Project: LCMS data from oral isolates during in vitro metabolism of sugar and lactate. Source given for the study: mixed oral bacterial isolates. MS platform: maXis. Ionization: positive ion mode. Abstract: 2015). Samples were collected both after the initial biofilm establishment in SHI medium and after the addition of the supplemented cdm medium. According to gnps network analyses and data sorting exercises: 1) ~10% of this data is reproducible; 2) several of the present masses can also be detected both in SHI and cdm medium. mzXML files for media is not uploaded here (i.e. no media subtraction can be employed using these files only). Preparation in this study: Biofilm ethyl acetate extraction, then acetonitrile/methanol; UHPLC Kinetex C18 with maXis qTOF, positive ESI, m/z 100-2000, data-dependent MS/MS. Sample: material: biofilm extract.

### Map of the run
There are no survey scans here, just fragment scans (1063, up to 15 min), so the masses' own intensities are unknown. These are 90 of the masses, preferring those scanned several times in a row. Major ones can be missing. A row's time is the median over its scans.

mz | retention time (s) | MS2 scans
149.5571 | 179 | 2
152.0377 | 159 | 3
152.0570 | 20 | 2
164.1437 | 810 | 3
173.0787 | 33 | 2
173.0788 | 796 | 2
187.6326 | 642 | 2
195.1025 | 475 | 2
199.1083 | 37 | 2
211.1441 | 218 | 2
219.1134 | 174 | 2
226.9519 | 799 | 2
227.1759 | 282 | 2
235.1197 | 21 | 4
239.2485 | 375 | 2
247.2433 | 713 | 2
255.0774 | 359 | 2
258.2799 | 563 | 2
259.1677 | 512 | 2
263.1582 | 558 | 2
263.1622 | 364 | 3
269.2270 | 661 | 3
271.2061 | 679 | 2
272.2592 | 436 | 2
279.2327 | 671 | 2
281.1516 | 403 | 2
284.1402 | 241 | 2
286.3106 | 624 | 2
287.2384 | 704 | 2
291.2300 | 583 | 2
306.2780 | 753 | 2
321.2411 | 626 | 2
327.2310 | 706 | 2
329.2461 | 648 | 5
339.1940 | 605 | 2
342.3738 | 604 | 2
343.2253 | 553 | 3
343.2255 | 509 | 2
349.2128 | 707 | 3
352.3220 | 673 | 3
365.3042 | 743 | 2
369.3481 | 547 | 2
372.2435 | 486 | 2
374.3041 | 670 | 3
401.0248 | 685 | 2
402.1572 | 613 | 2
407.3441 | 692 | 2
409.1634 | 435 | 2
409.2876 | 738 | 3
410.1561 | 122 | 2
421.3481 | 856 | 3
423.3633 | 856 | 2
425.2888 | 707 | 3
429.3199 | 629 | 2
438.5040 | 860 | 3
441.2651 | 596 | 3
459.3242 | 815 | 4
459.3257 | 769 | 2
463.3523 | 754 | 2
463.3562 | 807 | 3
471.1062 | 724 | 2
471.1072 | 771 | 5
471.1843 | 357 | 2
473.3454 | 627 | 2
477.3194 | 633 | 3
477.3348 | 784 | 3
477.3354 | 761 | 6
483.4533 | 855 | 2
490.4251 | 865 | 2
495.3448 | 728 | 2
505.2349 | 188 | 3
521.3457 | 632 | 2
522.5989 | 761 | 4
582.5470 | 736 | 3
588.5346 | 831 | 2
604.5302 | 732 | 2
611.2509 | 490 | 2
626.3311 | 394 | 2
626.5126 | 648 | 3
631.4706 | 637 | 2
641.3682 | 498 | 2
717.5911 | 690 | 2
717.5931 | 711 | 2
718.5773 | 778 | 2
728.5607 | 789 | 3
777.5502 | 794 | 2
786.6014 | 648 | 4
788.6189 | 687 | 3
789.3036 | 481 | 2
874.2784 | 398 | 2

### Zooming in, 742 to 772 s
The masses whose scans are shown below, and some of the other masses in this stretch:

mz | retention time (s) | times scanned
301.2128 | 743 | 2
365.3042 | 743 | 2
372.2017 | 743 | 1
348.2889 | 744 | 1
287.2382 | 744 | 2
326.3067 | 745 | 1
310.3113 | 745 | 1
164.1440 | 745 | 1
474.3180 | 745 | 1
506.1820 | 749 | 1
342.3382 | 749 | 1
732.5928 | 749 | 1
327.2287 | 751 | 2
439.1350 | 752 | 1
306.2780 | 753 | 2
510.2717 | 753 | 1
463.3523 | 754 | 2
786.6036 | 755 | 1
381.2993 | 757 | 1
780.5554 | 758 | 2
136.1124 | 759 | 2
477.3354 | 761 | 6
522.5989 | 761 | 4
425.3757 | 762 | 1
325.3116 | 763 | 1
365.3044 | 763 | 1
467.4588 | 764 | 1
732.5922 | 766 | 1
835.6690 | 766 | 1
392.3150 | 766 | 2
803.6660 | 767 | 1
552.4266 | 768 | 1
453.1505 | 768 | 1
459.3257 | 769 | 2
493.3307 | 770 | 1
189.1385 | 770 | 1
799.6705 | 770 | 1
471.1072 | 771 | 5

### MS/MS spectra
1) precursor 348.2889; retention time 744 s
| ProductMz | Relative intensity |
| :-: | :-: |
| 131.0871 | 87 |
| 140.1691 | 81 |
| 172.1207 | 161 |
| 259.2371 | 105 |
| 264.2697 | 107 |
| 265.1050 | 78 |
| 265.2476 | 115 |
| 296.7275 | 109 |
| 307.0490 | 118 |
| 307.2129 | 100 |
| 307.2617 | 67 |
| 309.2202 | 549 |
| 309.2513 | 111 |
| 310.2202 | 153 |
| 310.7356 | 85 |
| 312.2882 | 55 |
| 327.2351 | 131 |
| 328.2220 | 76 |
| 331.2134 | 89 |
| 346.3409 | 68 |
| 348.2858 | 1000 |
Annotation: Best ion formula, uncertain: C20H39NNaO2+. Another ion of the same compound would help confirm this.

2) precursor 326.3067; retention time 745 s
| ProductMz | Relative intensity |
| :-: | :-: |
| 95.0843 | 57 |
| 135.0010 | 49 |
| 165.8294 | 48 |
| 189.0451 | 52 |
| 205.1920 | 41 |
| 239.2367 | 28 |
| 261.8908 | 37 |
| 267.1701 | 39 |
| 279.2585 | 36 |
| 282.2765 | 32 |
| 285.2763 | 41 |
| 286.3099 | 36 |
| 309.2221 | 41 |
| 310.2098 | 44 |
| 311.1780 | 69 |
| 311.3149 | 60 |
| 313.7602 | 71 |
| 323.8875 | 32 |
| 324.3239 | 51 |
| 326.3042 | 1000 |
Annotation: Best ion formula, uncertain: C20H40NO2+.

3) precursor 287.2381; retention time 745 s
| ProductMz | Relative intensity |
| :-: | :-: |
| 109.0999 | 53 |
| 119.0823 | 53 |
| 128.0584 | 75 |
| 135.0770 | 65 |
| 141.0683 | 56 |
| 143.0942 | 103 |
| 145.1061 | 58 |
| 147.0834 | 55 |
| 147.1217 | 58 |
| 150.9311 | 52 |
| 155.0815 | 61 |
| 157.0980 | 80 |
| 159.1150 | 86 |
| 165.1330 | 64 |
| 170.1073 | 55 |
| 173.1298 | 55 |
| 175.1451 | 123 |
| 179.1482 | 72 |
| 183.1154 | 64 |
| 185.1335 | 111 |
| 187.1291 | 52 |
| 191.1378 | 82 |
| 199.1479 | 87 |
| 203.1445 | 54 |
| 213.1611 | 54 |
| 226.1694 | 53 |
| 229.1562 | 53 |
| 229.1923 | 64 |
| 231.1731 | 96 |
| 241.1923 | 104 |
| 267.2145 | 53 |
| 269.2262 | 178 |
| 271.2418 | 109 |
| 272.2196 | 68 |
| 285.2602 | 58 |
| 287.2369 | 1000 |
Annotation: The ion is C20H31O+.

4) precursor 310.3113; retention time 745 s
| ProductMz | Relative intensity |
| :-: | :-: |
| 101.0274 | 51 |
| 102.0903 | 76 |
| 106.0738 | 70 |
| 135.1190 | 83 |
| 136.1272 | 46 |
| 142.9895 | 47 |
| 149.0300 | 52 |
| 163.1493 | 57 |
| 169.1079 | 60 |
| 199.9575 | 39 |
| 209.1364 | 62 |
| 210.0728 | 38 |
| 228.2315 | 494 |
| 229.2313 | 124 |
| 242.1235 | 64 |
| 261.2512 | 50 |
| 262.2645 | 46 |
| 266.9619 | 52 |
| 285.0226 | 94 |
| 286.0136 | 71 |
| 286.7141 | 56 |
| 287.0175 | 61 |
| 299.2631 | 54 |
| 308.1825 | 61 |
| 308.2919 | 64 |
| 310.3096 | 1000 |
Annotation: Best ion formula, uncertain: C20H40NO+. A better scan would help confirm this.

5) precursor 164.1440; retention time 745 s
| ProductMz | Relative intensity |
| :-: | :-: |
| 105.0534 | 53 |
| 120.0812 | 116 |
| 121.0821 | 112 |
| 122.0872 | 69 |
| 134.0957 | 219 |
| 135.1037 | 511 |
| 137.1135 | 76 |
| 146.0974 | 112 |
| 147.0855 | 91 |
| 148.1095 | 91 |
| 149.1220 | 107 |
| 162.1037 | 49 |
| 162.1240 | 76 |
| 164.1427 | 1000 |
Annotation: Ion C11H18N+, likely [M+H]+ of C11H17N; structure open. A better scan would help confirm this.
Assigned peaks: 164.1427 precursor; 134.0957 C9H12N+; 120.0812 C8H10N+

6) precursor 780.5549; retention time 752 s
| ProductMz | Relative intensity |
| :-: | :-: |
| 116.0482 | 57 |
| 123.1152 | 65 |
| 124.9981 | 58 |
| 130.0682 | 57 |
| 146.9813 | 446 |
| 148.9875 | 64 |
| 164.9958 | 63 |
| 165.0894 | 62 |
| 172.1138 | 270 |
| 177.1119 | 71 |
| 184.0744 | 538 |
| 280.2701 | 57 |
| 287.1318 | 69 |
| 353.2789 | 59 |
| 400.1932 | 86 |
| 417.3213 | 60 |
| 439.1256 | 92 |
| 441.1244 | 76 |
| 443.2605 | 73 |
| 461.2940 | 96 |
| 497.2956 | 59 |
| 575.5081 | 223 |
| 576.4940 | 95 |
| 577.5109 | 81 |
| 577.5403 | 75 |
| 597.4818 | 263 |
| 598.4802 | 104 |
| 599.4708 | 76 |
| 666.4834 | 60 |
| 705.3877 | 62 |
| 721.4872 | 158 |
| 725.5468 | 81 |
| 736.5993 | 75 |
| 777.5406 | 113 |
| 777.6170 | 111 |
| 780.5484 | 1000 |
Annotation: Best ion formula, uncertain: C42H80NNaO8P+. Likely class: Glycerophospholipids.
Assigned peaks: 780.5484 precursor; 146.9813 C2H5NaO4P+

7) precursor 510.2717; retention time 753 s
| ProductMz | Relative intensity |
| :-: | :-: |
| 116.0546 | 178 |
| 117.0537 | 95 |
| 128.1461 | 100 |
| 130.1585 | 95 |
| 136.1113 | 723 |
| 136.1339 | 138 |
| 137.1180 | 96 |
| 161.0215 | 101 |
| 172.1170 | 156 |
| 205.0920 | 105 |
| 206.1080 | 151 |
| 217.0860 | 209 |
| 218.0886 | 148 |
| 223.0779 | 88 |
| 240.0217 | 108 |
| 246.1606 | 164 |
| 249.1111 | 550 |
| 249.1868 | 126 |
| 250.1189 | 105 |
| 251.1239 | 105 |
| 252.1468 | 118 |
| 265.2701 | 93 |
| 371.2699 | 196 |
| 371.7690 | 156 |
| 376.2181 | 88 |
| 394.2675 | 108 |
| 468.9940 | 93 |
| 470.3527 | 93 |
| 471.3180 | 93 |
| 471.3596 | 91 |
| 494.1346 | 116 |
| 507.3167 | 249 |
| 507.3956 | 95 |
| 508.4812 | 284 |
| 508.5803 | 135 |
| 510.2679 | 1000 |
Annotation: Small ions: 130.1585 C8H20N+, 117.0537 C5H9O3+. No confident formula. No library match.

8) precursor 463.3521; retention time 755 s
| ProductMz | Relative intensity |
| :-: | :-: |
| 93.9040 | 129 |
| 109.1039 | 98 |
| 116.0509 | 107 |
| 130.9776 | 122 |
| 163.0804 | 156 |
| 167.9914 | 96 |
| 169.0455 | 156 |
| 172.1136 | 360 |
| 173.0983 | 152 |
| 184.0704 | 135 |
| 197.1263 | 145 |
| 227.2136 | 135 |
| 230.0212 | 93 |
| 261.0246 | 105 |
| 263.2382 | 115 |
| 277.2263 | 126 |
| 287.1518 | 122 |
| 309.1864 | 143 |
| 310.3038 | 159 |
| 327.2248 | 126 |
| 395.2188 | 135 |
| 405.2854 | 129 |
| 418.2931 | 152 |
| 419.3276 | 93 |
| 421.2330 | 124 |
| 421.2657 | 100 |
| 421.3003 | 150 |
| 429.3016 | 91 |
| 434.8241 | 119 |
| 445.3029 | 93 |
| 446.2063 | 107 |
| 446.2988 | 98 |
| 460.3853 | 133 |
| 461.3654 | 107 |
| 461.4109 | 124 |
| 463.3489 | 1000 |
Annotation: Precursor loses C3H6 to 421.3003, C2H7N to 418.2931. No confident formula. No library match.

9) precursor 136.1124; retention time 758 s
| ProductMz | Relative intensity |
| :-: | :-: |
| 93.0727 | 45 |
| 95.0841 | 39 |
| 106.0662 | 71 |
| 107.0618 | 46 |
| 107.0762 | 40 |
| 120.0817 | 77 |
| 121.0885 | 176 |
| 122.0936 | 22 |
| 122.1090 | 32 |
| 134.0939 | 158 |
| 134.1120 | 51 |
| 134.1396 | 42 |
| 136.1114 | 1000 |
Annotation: The ion is C9H14N+. A better scan would help confirm this.

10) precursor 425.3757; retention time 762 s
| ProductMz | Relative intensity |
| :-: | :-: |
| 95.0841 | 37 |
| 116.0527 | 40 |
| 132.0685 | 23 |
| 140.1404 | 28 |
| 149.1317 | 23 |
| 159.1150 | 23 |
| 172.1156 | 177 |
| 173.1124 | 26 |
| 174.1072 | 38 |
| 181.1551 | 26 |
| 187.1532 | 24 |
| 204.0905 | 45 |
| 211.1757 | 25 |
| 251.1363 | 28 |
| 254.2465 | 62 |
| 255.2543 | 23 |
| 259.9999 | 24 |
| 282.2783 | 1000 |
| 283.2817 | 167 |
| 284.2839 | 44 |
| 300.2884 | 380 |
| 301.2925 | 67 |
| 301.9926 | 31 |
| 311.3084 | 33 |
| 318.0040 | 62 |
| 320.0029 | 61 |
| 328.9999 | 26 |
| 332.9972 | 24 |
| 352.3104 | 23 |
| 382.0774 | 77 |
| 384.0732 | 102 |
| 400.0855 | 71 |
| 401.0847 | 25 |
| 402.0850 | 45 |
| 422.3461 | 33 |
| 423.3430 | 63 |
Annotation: Ion C25H49N2O3+, likely [M+H]+ of C25H48N2O3; structure open.
Assigned peaks: 300.2884 C18H38NO2+; 282.2783 C18H36NO+; 254.2465 C16H32NO+

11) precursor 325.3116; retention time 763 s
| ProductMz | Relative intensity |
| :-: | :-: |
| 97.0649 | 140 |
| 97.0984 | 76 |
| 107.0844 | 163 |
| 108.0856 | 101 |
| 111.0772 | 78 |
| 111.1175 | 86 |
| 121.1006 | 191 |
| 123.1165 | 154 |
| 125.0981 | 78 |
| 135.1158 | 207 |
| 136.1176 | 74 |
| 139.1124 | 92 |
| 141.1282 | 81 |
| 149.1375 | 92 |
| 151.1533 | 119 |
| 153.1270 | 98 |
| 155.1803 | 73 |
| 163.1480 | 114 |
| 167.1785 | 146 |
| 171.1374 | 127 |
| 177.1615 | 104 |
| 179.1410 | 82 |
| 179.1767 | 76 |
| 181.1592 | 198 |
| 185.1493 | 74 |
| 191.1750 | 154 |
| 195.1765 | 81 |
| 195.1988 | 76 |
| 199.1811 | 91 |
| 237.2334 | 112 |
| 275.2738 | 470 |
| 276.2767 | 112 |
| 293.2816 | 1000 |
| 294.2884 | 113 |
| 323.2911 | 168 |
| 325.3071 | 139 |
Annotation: A weak lead: FA 20:1 methyl ester, C21H40O2, [M+H]+.
Assigned peaks: 325.3071 precursor; 293.2816 C20H37O+; 275.2738 C20H35+; 181.1592 C12H21O+; 177.1615 C13H21+; 171.1374 C10H19O2+; 167.1785 C12H23+; 163.1480 C12H19+; 155.1803 C11H23+; 153.1270 C10H17O+; 141.1282 C9H17O+; 139.1124 C9H15O+; 135.1158 C10H15+; 123.1165 C9H15+; 121.1006 C9H13+; 111.1175 C8H15+; 107.0844 C8H11+; 97.0649 C6H9O+

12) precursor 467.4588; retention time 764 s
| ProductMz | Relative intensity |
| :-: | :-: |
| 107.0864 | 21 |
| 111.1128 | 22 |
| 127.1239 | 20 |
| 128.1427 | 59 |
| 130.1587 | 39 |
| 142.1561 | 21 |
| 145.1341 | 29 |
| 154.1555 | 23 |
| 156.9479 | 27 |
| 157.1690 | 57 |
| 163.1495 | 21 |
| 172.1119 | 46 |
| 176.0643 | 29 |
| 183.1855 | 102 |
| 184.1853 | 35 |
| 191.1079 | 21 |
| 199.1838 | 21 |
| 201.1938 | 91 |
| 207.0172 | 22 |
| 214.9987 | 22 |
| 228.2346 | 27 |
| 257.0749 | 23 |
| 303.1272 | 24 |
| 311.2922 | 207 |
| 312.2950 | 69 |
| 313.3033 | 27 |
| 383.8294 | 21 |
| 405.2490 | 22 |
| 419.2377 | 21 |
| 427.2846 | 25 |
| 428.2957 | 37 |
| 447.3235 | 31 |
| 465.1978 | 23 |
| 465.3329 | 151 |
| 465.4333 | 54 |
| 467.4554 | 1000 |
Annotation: Small ions: 163.1495 C12H19+, 157.1690 C9H21N2+, 130.1587 C8H20N+, 128.1427 C8H18N+, 127.1239 C7H15N2+, 107.0864 C8H11+. No confident formula. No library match.

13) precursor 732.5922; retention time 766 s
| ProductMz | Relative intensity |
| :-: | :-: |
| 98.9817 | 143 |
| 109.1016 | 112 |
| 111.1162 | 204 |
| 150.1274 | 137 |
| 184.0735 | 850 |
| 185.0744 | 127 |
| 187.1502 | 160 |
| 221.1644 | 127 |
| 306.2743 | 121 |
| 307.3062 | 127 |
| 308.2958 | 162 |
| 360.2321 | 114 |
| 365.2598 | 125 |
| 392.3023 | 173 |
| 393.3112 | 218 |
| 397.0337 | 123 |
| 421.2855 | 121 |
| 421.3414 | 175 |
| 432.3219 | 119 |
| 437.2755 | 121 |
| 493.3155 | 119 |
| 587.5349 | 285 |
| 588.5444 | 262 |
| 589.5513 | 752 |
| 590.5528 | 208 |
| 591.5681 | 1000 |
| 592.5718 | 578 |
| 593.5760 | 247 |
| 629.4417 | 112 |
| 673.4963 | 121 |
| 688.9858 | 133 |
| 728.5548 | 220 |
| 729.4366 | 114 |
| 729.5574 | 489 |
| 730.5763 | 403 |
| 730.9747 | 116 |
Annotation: Best ion formula, uncertain: C41H83NO7P+. Likely class: Glycerophospholipids.
Assigned peaks: 591.5681 C39H75O3+; 588.5444 C35H75NO3P+; 432.3219 C23H47NO4P+; 421.3414 C23H50O4P+; 308.2958 C20H38NO+; 150.1274 C10H16N+; 111.1162 C8H15+; 109.1016 C8H13+

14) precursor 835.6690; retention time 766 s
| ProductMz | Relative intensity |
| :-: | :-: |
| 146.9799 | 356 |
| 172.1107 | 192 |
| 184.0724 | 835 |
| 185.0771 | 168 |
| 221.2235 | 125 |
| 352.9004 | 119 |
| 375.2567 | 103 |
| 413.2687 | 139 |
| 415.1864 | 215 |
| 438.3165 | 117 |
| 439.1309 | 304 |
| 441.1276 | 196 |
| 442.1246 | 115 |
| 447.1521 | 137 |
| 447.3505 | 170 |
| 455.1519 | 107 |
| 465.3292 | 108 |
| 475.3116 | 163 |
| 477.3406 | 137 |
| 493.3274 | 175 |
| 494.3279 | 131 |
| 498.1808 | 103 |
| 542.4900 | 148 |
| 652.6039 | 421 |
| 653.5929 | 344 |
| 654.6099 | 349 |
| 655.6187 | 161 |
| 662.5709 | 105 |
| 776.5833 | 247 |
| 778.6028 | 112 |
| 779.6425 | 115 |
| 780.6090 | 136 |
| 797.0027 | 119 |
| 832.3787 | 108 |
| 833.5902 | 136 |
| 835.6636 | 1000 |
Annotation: Best ion formula, uncertain: C49H92N2O6P+. A better scan would help confirm this.
Assigned peaks: 835.6636 precursor; 779.6425 C46H88N2O5P+; 778.6028 C46H85NO6P+; 652.6039 C44H78NO2+; 477.3406 C24H50N2O5P+; 221.2235 C16H29+; 184.0724 C5H15NO4P+; 172.1107 C12H14N+

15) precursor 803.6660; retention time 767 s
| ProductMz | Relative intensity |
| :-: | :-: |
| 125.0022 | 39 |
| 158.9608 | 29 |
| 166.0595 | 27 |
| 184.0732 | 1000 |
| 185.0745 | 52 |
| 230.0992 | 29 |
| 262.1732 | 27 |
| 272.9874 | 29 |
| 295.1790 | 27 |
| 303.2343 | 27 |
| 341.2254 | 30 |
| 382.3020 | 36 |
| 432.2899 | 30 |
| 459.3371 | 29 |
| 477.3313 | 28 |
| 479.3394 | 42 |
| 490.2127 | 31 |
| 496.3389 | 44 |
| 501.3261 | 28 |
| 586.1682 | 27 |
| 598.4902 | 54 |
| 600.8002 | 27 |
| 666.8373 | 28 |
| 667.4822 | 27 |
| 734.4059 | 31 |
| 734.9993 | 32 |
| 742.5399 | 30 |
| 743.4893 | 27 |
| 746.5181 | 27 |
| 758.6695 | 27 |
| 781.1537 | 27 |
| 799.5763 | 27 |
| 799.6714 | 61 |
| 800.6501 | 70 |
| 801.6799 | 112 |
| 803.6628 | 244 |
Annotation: Best ion formula, uncertain: C45H92N2O7P+.
Assigned peaks: 803.6628 precursor; 496.3389 C24H51NO7P+

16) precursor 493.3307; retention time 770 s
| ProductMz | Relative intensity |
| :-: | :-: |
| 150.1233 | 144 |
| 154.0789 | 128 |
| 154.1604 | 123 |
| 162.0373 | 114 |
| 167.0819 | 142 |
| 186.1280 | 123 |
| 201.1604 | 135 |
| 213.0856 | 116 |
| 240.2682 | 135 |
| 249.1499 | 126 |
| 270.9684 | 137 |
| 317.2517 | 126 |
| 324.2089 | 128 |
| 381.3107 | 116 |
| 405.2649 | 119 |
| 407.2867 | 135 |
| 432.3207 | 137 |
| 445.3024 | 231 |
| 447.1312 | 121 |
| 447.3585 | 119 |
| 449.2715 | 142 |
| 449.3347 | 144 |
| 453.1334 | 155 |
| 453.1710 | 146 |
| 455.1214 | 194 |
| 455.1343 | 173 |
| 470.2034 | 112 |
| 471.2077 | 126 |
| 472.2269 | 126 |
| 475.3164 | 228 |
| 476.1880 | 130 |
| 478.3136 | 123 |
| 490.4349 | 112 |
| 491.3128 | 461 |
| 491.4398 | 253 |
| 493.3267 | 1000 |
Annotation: Precursor loses H2O to 475.3164, CO2 to 449.3347. Small ions: 154.1604 C10H20N+. No confident formula. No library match.

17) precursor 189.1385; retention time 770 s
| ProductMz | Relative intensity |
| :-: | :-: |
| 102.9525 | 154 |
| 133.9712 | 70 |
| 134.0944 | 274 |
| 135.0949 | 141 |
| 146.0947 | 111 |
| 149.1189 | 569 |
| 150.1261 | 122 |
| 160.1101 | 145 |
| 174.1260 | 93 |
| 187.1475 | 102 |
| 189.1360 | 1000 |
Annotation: Ion C12H17N2+, likely [M+H]+ of C12H16N2; structure open. A better scan would help confirm this.
Assigned peaks: 189.1360 precursor; 160.1101 C11H14N+; 150.1261 C10H16N+; 146.0947 C10H12N+; 134.0944 C9H12N+

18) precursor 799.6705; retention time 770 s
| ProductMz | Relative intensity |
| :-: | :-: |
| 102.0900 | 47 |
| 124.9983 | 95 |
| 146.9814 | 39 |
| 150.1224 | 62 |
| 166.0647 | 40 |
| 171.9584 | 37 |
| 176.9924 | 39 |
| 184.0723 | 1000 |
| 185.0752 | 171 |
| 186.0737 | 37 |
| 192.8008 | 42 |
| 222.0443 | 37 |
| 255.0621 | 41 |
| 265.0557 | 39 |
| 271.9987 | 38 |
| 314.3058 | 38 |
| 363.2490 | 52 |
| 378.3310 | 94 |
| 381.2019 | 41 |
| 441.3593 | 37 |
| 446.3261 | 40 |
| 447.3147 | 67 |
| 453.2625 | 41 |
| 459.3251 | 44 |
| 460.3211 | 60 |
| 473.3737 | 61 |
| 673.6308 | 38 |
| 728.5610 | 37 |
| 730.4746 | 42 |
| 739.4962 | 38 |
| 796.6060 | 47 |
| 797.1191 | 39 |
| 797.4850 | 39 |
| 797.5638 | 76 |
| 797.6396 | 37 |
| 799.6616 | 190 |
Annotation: Probably SM 41:2;O2, C46H91N2O6P, as [M+H]+.
Assigned peaks: 799.6616 precursor; 473.3737 C27H54O4P+; 460.3211 C24H47NO5P+; 459.3251 C25H48O5P+; 184.0723 C5H15NO4P+; 166.0647 C12H8N+; 102.0900 C5H12NO+

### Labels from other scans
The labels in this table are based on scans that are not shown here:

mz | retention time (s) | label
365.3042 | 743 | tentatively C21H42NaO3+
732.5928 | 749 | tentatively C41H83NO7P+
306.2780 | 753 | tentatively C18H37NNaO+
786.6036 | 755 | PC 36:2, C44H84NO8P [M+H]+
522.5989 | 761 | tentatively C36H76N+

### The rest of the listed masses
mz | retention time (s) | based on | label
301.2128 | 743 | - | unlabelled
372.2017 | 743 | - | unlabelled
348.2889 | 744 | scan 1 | tentatively C20H39NNaO2+
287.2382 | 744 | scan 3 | probably C20H31O+
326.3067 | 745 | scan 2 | tentatively C20H40NO2+
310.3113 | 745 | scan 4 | tentatively C20H40NO+
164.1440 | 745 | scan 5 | probably C11H17N [M+H]+
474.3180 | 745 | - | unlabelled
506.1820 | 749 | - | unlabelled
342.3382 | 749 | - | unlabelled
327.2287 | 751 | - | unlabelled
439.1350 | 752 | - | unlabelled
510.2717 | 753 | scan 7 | unlabelled
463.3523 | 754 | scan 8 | unlabelled
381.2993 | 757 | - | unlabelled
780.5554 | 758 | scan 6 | tentatively C42H80NNaO8P+
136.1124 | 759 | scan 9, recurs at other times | probably C9H14N+ (perhaps background, or a peak's tail)
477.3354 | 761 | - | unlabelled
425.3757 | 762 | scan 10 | probably C25H48N2O3 [M+H]+
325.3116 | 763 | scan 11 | tentatively FA 20:1 methyl ester, C21H40O2 [M+H]+
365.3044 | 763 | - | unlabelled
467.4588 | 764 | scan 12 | unlabelled
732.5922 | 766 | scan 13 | tentatively C41H83NO7P+
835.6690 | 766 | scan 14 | tentatively C49H92N2O6P+
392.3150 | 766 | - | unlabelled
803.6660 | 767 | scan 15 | tentatively C45H92N2O7P+
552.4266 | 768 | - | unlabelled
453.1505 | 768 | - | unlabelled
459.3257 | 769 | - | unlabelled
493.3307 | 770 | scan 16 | unlabelled
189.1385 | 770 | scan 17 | probably C12H16N2 [M+H]+
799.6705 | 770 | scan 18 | likely SM 41:2;O2, C46H91N2O6P [M+H]+
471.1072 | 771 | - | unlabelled